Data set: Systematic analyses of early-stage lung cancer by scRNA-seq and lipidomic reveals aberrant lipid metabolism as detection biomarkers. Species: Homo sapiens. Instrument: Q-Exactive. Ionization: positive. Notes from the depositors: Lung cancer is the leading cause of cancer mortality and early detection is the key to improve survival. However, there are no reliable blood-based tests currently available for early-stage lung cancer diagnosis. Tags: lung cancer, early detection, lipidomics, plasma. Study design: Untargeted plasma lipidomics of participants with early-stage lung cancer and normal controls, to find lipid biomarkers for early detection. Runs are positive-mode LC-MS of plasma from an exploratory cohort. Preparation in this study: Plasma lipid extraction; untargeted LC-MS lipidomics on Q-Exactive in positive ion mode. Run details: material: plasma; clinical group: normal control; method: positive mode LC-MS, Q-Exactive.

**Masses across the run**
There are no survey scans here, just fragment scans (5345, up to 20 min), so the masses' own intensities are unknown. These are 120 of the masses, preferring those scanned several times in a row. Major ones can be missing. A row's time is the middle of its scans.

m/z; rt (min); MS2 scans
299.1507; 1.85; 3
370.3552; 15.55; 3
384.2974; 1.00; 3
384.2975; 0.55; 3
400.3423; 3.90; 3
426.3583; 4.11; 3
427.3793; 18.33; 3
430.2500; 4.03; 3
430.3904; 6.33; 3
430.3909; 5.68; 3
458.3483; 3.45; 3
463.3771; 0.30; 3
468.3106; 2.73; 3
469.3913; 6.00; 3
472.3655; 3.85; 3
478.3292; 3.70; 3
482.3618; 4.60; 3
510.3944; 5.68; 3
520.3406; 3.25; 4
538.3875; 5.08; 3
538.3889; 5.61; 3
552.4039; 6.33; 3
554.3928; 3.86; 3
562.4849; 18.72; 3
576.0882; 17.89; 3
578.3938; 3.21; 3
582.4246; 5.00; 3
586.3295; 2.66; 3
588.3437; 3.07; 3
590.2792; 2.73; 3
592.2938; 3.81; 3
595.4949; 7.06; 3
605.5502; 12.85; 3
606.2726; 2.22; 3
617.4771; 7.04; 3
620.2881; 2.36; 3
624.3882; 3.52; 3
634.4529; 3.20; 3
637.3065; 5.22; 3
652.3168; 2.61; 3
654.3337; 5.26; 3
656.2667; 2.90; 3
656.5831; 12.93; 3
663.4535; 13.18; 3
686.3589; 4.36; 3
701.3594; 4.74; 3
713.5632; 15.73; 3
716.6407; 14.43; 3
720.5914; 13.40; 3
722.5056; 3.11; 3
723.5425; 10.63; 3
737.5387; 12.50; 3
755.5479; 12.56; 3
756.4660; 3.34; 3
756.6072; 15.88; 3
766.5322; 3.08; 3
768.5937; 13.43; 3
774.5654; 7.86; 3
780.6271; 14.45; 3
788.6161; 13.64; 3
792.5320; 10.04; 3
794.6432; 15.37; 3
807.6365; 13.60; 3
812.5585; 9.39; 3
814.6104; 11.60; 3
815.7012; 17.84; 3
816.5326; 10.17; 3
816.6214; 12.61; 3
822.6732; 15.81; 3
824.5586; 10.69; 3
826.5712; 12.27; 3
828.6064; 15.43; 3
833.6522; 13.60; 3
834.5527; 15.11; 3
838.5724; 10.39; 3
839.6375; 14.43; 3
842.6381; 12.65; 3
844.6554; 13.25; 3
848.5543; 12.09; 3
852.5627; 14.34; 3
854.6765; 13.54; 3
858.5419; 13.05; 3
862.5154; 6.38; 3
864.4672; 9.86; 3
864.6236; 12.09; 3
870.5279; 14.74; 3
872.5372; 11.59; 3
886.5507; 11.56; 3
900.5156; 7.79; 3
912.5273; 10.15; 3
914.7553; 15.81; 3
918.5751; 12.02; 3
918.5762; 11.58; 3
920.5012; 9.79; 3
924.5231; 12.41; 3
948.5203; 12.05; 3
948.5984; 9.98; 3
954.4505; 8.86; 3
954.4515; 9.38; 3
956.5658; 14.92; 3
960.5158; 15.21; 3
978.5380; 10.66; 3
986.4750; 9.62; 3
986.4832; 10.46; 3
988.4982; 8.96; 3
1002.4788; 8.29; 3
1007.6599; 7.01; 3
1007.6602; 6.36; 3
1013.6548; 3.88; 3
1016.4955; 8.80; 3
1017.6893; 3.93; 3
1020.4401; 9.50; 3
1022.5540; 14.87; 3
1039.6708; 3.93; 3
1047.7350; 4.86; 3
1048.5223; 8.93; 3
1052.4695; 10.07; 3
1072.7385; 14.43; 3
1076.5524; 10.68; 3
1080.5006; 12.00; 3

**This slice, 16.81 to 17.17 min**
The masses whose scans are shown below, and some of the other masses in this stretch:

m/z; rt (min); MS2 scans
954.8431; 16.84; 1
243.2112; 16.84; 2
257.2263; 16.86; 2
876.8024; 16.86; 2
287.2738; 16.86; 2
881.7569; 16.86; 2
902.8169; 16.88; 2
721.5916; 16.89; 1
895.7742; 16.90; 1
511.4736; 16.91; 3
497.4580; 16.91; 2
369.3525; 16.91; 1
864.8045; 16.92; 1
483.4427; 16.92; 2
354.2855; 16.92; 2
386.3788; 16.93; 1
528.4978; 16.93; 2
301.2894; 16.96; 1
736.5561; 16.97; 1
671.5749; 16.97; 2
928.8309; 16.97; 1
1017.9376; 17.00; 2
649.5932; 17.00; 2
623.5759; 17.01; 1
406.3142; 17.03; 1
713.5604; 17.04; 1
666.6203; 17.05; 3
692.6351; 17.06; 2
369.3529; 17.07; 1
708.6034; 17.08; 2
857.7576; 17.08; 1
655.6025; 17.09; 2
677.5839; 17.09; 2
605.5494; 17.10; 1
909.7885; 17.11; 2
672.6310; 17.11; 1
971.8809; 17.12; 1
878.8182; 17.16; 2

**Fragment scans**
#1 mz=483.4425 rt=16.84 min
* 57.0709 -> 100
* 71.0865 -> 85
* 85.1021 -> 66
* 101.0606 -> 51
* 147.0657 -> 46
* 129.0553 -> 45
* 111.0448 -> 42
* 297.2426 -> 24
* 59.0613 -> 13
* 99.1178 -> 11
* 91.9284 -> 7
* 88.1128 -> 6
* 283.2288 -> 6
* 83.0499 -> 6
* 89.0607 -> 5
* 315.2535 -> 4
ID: C30H59O4+; most likely C30H58O4 as [M+H]+. No structure assigned. Confidence 0.98. Likely class: Fatty Acyls.
Peak formulas, by exact mass: m/z 315.2535 C18H35O4+; m/z 297.2426 C18H33O3+; m/z 283.2288 C17H31O3+; m/z 147.0657 C6H11O4+; m/z 129.0553 C6H9O3+; m/z 111.0448 C6H7O2+; m/z 101.0606 C5H9O2+; m/z 99.1178 C7H15+; m/z 85.1021 C6H13+; m/z 83.0499 C5H7O+; m/z 71.0865 C5H11+; m/z 57.0709 C4H9+
Ranked candidates for C30H58O4 [M+H]+: bis(10-methylundecyl) hexanedioate, CC(C)CCCCCCCCCOC(=O)CCCCC(=O)OCCCCCCCCCC(C)C (0.24); didodecyl hexanedioate, CCCCCCCCCCCCOC(=O)CCCCC(=O)OCCCCCCCCCCCC (0.09); bis(2-ethyldecyl) hexanedioate, CCCCCCCCC(CC)COC(=O)CCCCC(=O)OCC(CC)CCCCCCCC (0.05); bis(2-butyloctyl) hexanedioate, CCCCCCC(CCCC)COC(=O)CCCCC(=O)OCC(CCCC)CCCCCC (0.04); none of these (0.58)

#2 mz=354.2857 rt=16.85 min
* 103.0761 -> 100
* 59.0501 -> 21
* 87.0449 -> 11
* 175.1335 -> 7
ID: C17H40NO6+; most likely C17H36O6 as [M+NH4]+. No structure assigned. Confidence 0.95. Likely class: Organooxygen compounds.
Peak formulas, by exact mass: m/z 175.1335 C9H19O3+; m/z 103.0761 C5H11O2+; m/z 87.0449 C4H7O2+; m/z 59.0501 C3H7O+
Ranked candidates for C17H36O6 [M+NH4]+: CCCCOCCOCCOCOCCOCCOCCCC (0.42); none of these (0.58)

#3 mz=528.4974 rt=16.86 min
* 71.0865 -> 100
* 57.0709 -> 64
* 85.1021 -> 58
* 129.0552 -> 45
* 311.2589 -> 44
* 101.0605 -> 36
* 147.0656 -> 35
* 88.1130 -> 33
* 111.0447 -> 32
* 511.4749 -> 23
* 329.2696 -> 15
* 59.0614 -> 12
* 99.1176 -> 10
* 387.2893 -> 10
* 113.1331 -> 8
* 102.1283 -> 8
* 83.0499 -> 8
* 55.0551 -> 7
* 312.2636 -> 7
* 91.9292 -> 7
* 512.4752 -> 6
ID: Ion formula C32H66NO4+; adduct and structure open. Confidence 1.00. Likely class: Fatty Acyls.
Peak formulas, by exact mass: m/z 511.4749 C32H63O4+ (loss of NH3); m/z 329.2696 C19H37O4+; m/z 147.0656 C6H11O4+; m/z 129.0552 C6H9O3+; m/z 113.1331 C8H17+; m/z 111.0447 C6H7O2+; m/z 101.0605 C5H9O2+; m/z 99.1176 C7H15+; m/z 85.1021 C6H13+; m/z 83.0499 C5H7O+; m/z 71.0865 C5H11+; m/z 57.0709 C4H9+; m/z 55.0551 C4H7+

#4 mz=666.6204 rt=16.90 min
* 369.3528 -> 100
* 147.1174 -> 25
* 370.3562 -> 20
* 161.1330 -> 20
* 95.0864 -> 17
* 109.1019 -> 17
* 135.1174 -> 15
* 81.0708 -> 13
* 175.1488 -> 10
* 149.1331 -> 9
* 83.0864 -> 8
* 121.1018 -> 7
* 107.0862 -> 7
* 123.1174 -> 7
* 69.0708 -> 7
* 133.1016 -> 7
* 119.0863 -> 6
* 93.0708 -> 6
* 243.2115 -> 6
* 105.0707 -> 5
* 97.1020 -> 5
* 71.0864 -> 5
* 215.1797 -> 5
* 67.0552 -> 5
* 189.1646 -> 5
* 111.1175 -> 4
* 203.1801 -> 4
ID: cholesteryl ester; CE 18:2; C45H76O2; [M+NH4]+.
Peak formulas, by exact mass: m/z 369.3528 C27H45+; m/z 243.2115 C18H27+; m/z 215.1797 C16H23+; m/z 203.1801 C15H23+; m/z 189.1646 C14H21+; m/z 175.1488 C13H19+; m/z 161.1330 C12H17+; m/z 149.1331 C11H17+; m/z 147.1174 C11H15+; m/z 135.1174 C10H15+; m/z 133.1016 C10H13+; m/z 123.1174 C9H15+; m/z 121.1018 C9H13+; m/z 119.0863 C9H11+; m/z 111.1175 C8H15+; m/z 109.1019 C8H13+; m/z 107.0862 C8H11+; m/z 105.0707 C8H9+; m/z 97.1020 C7H13+; m/z 95.0864 C7H11+; m/z 93.0708 C7H9+; m/z 83.0864 C6H11+; m/z 81.0708 C6H9+; m/z 71.0864 C5H11+; m/z 69.0708 C5H9+; m/z 67.0552 C5H7+

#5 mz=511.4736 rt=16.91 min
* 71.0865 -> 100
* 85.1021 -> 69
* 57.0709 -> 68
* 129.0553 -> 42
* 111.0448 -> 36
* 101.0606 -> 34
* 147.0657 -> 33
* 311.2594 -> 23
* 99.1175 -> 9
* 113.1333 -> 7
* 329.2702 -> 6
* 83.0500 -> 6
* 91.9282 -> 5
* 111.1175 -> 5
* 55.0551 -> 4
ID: Ion formula C32H63O4+; adduct and structure open. Confidence 0.99. Likely class: Fatty Acyls.
Peak formulas, by exact mass: m/z 329.2702 C19H37O4+; m/z 311.2594 C19H35O3+; m/z 147.0657 C6H11O4+; m/z 129.0553 C6H9O3+; m/z 113.1333 C8H17+; m/z 111.1175 C8H15+; m/z 111.0448 C6H7O2+; m/z 101.0606 C5H9O2+; m/z 99.1175 C7H15+; m/z 85.1021 C6H13+; m/z 83.0500 C5H7O+; m/z 71.0865 C5H11+; m/z 57.0709 C4H9+; m/z 55.0551 C4H7+

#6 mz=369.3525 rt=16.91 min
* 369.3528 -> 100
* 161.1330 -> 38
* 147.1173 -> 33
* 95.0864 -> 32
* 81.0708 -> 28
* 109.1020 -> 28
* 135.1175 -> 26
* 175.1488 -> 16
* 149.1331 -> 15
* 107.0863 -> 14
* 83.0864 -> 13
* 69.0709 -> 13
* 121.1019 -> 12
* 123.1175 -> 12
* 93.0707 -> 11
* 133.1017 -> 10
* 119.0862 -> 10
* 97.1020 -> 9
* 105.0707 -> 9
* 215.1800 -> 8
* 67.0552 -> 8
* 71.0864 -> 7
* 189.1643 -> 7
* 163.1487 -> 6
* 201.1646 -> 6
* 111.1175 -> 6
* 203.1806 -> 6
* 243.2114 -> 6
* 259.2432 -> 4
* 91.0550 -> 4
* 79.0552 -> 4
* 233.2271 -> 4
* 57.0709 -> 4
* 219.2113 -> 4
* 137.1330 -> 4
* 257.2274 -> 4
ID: Ion formula C27H45+; adduct and structure open. May be an in-source fragment. Confidence 1.00.
Peak formulas, by exact mass: m/z 369.3528 C27H45+ (precursor); m/z 259.2432 C19H31+; m/z 257.2274 C19H29+; m/z 243.2114 C18H27+; m/z 233.2271 C17H29+; m/z 219.2113 C16H27+; m/z 215.1800 C16H23+; m/z 203.1806 C15H23+; m/z 201.1646 C15H21+; m/z 189.1643 C14H21+; m/z 175.1488 C13H19+; m/z 163.1487 C12H19+; m/z 161.1330 C12H17+; m/z 149.1331 C11H17+; m/z 147.1173 C11H15+; m/z 137.1330 C10H17+; m/z 135.1175 C10H15+; m/z 133.1017 C10H13+; m/z 123.1175 C9H15+; m/z 121.1019 C9H13+; m/z 119.0862 C9H11+; m/z 111.1175 C8H15+; m/z 109.1020 C8H13+; m/z 107.0863 C8H11+; m/z 105.0707 C8H9+; m/z 97.1020 C7H13+; m/z 95.0864 C7H11+; m/z 93.0707 C7H9+; m/z 91.0550 C7H7+; m/z 83.0864 C6H11+; m/z 81.0708 C6H9+; m/z 79.0552 C6H7+; m/z 71.0864 C5H11+; m/z 69.0709 C5H9+; m/z 67.0552 C5H7+; m/z 57.0709 C4H9+

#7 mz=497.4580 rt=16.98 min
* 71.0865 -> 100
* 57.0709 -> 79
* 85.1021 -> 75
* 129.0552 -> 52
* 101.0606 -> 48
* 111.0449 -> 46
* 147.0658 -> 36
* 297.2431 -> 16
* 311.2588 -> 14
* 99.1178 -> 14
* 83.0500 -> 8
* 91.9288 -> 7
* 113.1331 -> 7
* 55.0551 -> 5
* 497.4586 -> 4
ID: Ion formula C31H61O4+; adduct and structure open. Confidence 0.99.
Peak formulas, by exact mass: m/z 497.4586 C31H61O4+ (precursor); m/z 311.2588 C19H35O3+; m/z 297.2431 C18H33O3+; m/z 147.0658 C6H11O4+; m/z 129.0552 C6H9O3+; m/z 113.1331 C8H17+; m/z 111.0449 C6H7O2+; m/z 101.0606 C5H9O2+; m/z 99.1178 C7H15+; m/z 85.1021 C6H13+; m/z 83.0500 C5H7O+; m/z 71.0865 C5H11+; m/z 57.0709 C4H9+; m/z 55.0551 C4H7+

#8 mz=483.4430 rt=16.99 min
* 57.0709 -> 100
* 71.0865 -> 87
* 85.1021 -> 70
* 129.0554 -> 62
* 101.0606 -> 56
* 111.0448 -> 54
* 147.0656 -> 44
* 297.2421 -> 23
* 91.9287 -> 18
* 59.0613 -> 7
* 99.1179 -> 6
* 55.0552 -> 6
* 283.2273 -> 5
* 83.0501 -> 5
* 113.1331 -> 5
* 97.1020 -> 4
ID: C30H59O4+; most likely C30H58O4 as [M+H]+. No structure assigned. Confidence 0.98. Likely class: Fatty Acyls.
Peak formulas, by exact mass: m/z 283.2273 C17H31O3+; m/z 147.0656 C6H11O4+; m/z 129.0554 C6H9O3+; m/z 113.1331 C8H17+; m/z 111.0448 C6H7O2+; m/z 101.0606 C5H9O2+; m/z 99.1179 C7H15+; m/z 97.1020 C7H13+; m/z 85.1021 C6H13+; m/z 83.0501 C5H7O+; m/z 71.0865 C5H11+; m/z 57.0709 C4H9+; m/z 55.0552 C4H7+
Ranked candidates for C30H58O4 [M+H]+: bis(10-methylundecyl) hexanedioate, CC(C)CCCCCCCCCOC(=O)CCCCC(=O)OCCCCCCCCCC(C)C (0.24); didodecyl hexanedioate, CCCCCCCCCCCCOC(=O)CCCCC(=O)OCCCCCCCCCCCC (0.09); bis(2-ethyldecyl) hexanedioate, CCCCCCCCC(CC)COC(=O)CCCCC(=O)OCC(CC)CCCCCCCC (0.05); bis(2-butyloctyl) hexanedioate, CCCCCCC(CCCC)COC(=O)CCCCC(=O)OCC(CCCC)CCCCCC (0.04); none of these (0.58)

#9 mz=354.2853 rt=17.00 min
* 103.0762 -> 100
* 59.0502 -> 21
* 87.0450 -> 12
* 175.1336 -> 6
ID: C17H40NO6+; most likely C17H36O6 as [M+NH4]+. No structure assigned. Confidence 0.95. Likely class: Organooxygen compounds.
Peak formulas, by exact mass: m/z 175.1336 C9H19O3+; m/z 103.0762 C5H11O2+; m/z 87.0450 C4H7O2+; m/z 59.0502 C3H7O+
Ranked candidates for C17H36O6 [M+NH4]+: CCCCOCCOCCOCOCCOCCOCCCC (0.42); none of these (0.58)

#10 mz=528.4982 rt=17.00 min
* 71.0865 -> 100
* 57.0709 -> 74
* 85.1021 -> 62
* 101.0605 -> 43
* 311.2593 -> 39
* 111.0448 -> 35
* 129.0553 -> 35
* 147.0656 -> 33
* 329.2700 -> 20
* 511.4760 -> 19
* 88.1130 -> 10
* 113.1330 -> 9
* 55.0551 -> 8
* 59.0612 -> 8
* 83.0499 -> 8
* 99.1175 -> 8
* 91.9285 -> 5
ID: C32H66NO4+; most likely C32H62O4 as [M+NH4]+. No structure assigned. Confidence 0.99. Likely class: Fatty Acyls.
Peak formulas, by exact mass: m/z 511.4760 C32H63O4+ (loss of NH3); m/z 329.2700 C19H37O4+; m/z 147.0656 C6H11O4+; m/z 129.0553 C6H9O3+; m/z 113.1330 C8H17+; m/z 111.0448 C6H7O2+; m/z 101.0605 C5H9O2+; m/z 99.1175 C7H15+; m/z 85.1021 C6H13+; m/z 83.0499 C5H7O+; m/z 71.0865 C5H11+; m/z 57.0709 C4H9+; m/z 55.0551 C4H7+
Ranked candidates for C32H62O4 [M+NH4]+: bis(11-methyldodecyl) hexanedioate, CC(C)CCCCCCCCCCOC(=O)CCCCC(=O)OCCCCCCCCCCC(C)C (0.23); ditridecyl hexanedioate, CCCCCCCCCCCCCOC(=O)CCCCC(=O)OCCCCCCCCCCCCC (0.06); bis(3-butylnonyl) hexanedioate, CCCCCCC(CCCC)CCOC(=O)CCCCC(=O)OCCC(CCCC)CCCCCC (0.05); none of these (0.66)

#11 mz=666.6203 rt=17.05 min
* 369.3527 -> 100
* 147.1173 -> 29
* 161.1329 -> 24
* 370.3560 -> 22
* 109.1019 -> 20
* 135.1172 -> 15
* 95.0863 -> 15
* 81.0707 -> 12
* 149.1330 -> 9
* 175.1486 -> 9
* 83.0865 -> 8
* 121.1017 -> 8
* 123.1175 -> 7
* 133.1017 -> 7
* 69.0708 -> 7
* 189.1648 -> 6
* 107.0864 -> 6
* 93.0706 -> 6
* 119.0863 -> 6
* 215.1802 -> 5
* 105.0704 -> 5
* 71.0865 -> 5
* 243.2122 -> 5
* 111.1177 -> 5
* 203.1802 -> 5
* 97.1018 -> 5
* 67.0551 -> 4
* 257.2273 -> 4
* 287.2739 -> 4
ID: [M+NH4]+ of CE 18:2, C45H76O2 (rule-based lipid annotation). The chain is known only by its carbons and double bonds.
Peak formulas, by exact mass: m/z 369.3527 C27H45+; m/z 287.2739 C21H35+; m/z 257.2273 C19H29+; m/z 243.2122 C18H27+; m/z 215.1802 C16H23+; m/z 203.1802 C15H23+; m/z 189.1648 C14H21+; m/z 175.1486 C13H19+; m/z 161.1329 C12H17+; m/z 149.1330 C11H17+; m/z 147.1173 C11H15+; m/z 135.1172 C10H15+; m/z 133.1017 C10H13+; m/z 123.1175 C9H15+; m/z 121.1017 C9H13+; m/z 119.0863 C9H11+; m/z 111.1177 C8H15+; m/z 109.1019 C8H13+; m/z 107.0864 C8H11+; m/z 105.0704 C8H9+; m/z 97.1018 C7H13+; m/z 95.0863 C7H11+; m/z 93.0706 C7H9+; m/z 83.0865 C6H11+; m/z 81.0707 C6H9+; m/z 71.0865 C5H11+; m/z 69.0708 C5H9+; m/z 67.0551 C5H7+

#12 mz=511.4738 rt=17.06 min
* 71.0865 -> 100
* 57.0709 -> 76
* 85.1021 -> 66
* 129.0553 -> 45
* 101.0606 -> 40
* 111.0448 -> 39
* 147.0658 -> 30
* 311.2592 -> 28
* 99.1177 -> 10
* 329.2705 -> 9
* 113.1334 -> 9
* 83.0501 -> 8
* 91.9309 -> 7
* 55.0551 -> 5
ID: Ion formula C32H63O4+; adduct and structure open. Confidence 0.99. Likely class: Fatty Acyls.
Peak formulas, by exact mass: m/z 329.2705 C19H37O4+; m/z 311.2592 C19H35O3+; m/z 147.0658 C6H11O4+; m/z 129.0553 C6H9O3+; m/z 113.1334 C8H17+; m/z 111.0448 C6H7O2+; m/z 101.0606 C5H9O2+; m/z 99.1177 C7H15+; m/z 85.1021 C6H13+; m/z 83.0501 C5H7O+; m/z 71.0865 C5H11+; m/z 57.0709 C4H9+; m/z 55.0551 C4H7+

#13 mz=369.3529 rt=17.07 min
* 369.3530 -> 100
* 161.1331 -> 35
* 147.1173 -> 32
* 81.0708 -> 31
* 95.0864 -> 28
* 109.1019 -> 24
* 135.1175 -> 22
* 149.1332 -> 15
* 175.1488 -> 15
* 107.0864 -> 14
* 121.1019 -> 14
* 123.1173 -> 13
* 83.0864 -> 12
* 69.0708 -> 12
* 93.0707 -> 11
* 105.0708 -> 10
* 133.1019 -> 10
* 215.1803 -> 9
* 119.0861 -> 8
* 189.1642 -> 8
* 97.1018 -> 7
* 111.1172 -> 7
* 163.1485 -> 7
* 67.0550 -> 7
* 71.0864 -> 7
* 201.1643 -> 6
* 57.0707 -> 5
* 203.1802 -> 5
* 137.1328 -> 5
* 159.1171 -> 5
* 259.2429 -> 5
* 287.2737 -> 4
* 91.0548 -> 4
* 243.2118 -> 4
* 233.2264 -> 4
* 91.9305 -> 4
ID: Ion formula C27H45+; adduct and structure open. Confidence 1.00. Likely class: Steroids and steroid derivatives. May be an in-source fragment.
Peak formulas, by exact mass: m/z 369.3530 C27H45+ (precursor); m/z 287.2737 C21H35+ (loss of C6H10); m/z 259.2429 C19H31+; m/z 243.2118 C18H27+; m/z 215.1803 C16H23+; m/z 203.1802 C15H23+; m/z 201.1643 C15H21+; m/z 189.1642 C14H21+; m/z 175.1488 C13H19+; m/z 163.1485 C12H19+; m/z 161.1331 C12H17+; m/z 159.1171 C12H15+; m/z 149.1332 C11H17+; m/z 147.1173 C11H15+; m/z 137.1328 C10H17+; m/z 135.1175 C10H15+; m/z 133.1019 C10H13+; m/z 123.1173 C9H15+; m/z 121.1019 C9H13+; m/z 119.0861 C9H11+; m/z 111.1172 C8H15+; m/z 109.1019 C8H13+; m/z 107.0864 C8H11+; m/z 105.0708 C8H9+; m/z 97.1018 C7H13+; m/z 95.0864 C7H11+; m/z 93.0707 C7H9+; m/z 91.0548 C7H7+; m/z 83.0864 C6H11+; m/z 81.0708 C6H9+; m/z 71.0864 C5H11+; m/z 69.0708 C5H9+; m/z 67.0550 C5H7+; m/z 57.0707 C4H9+

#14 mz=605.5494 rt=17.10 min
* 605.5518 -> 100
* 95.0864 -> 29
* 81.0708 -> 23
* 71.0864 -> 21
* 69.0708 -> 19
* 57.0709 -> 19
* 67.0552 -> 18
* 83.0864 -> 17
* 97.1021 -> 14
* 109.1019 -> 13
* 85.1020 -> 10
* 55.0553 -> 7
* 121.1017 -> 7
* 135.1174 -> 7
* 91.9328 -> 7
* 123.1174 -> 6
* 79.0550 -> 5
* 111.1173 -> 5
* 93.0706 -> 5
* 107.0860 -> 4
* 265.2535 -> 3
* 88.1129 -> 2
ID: C39H73O4+; most likely C39H74O5 as [M+H-H2O]+. No structure assigned. Confidence 0.95. Likely class: Glycerolipids.
Peak formulas, by exact mass: m/z 605.5518 C39H73O4+ (precursor); m/z 265.2535 C18H33O+; m/z 135.1174 C10H15+; m/z 123.1174 C9H15+; m/z 121.1017 C9H13+; m/z 111.1173 C8H15+; m/z 109.1019 C8H13+; m/z 107.0860 C8H11+; m/z 97.1021 C7H13+; m/z 95.0864 C7H11+; m/z 93.0706 C7H9+; m/z 85.1020 C6H13+; m/z 83.0864 C6H11+; m/z 81.0708 C6H9+; m/z 79.0550 C6H7+; m/z 71.0864 C5H11+; m/z 69.0708 C5H9+; m/z 67.0552 C5H7+; m/z 57.0709 C4H9+; m/z 55.0553 C4H7+

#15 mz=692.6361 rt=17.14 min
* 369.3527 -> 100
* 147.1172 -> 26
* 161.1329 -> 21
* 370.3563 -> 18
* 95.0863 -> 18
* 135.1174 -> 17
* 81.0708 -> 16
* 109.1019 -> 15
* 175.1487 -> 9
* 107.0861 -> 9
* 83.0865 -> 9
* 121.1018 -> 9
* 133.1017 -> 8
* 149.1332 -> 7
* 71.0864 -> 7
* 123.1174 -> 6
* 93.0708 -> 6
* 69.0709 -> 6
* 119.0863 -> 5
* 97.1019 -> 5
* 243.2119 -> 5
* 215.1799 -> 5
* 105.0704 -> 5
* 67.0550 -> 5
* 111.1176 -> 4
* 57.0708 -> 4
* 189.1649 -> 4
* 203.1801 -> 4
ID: cholesteryl ester; CE 20:3; C47H78O2; [M+NH4]+.
Peak formulas, by exact mass: m/z 369.3527 C27H45+; m/z 243.2119 C18H27+; m/z 215.1799 C16H23+; m/z 203.1801 C15H23+; m/z 189.1649 C14H21+; m/z 175.1487 C13H19+; m/z 161.1329 C12H17+; m/z 149.1332 C11H17+; m/z 147.1172 C11H15+; m/z 135.1174 C10H15+; m/z 133.1017 C10H13+; m/z 123.1174 C9H15+; m/z 121.1018 C9H13+; m/z 119.0863 C9H11+; m/z 111.1176 C8H15+; m/z 109.1019 C8H13+; m/z 107.0861 C8H11+; m/z 105.0704 C8H9+; m/z 97.1019 C7H13+; m/z 95.0863 C7H11+; m/z 93.0708 C7H9+; m/z 83.0865 C6H11+; m/z 81.0708 C6H9+; m/z 71.0864 C5H11+; m/z 69.0709 C5H9+; m/z 67.0550 C5H7+; m/z 57.0708 C4H9+

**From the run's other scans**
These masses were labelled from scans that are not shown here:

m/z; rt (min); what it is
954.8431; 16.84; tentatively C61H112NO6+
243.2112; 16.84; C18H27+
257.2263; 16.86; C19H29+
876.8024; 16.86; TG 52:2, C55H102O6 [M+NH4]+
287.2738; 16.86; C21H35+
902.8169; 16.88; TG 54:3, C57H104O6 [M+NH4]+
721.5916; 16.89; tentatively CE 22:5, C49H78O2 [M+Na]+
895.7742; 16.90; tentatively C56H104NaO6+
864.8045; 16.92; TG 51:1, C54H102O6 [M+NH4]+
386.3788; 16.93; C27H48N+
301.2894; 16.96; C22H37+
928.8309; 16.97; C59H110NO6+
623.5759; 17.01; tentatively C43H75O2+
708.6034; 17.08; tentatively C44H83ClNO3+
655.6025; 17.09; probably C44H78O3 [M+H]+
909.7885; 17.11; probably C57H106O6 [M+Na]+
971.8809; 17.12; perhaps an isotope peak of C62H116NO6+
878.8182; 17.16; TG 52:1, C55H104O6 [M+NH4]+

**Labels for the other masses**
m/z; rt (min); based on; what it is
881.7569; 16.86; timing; probably [M+Na]+ of the molecule that gives 876.8024 (TG 52:2)
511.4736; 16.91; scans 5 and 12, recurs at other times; C32H63O4+ (perhaps background, or a peak's tail)
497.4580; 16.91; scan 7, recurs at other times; C31H61O4+ (perhaps background, or a peak's tail)
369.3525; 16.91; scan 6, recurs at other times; C27H45+ (perhaps background, or a peak's tail)
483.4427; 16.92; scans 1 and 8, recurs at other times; probably C30H58O4 [M+H]+ (perhaps background, or a peak's tail)
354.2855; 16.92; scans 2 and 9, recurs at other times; probably C17H36O6 [M+NH4]+ (perhaps background, or a peak's tail)
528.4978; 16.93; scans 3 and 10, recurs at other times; probably C32H62O4 [M+NH4]+ (perhaps background, or a peak's tail)
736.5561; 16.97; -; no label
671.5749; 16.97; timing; probably [M+Na]+ of the molecule that gives 666.6203 (CE 18:2)
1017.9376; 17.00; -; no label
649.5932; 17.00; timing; probably [M+H]+ of the molecule that gives 666.6203 (CE 18:2)
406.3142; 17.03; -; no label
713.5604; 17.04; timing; probably [M+K]+ of the molecule that gives 692.6351 (CE 20:3)
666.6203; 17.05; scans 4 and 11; CE 18:2, C45H76O2 [M+NH4]+
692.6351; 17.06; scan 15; CE 20:3, C47H78O2 [M+NH4]+
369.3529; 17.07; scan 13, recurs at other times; C27H45+ (perhaps background, or a peak's tail)
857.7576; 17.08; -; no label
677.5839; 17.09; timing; probably [M+Na]+ of the molecule that gives 655.6025 (C44H78O3)
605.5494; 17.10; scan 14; probably C39H74O5 [M+H-H2O]+
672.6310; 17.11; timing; probably [M+NH4]+ of the molecule that gives 655.6025 (C44H78O3)

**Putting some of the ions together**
- At 16.86 min, 2 masses probably come from one molecule, TG 52:2 (C55H102O6): 876.8024 [M+NH4]+ and 881.7569 [M+Na]+.
- At 17.05 min, 3 masses probably come from one molecule, CE 18:2 (C45H76O2): 666.6203 [M+NH4]+, 649.5932 [M+H]+ and 671.5749 [M+Na]+.
- At 17.06 min, 2 masses probably come from one molecule, CE 20:3 (C47H78O2): 692.6351 [M+NH4]+ and 713.5604 [M+K]+.
- At 17.09 min, 3 masses probably come from one molecule, C44H78O3: 655.6025 [M+H]+, 677.5839 [M+Na]+ and 672.6310 [M+NH4]+.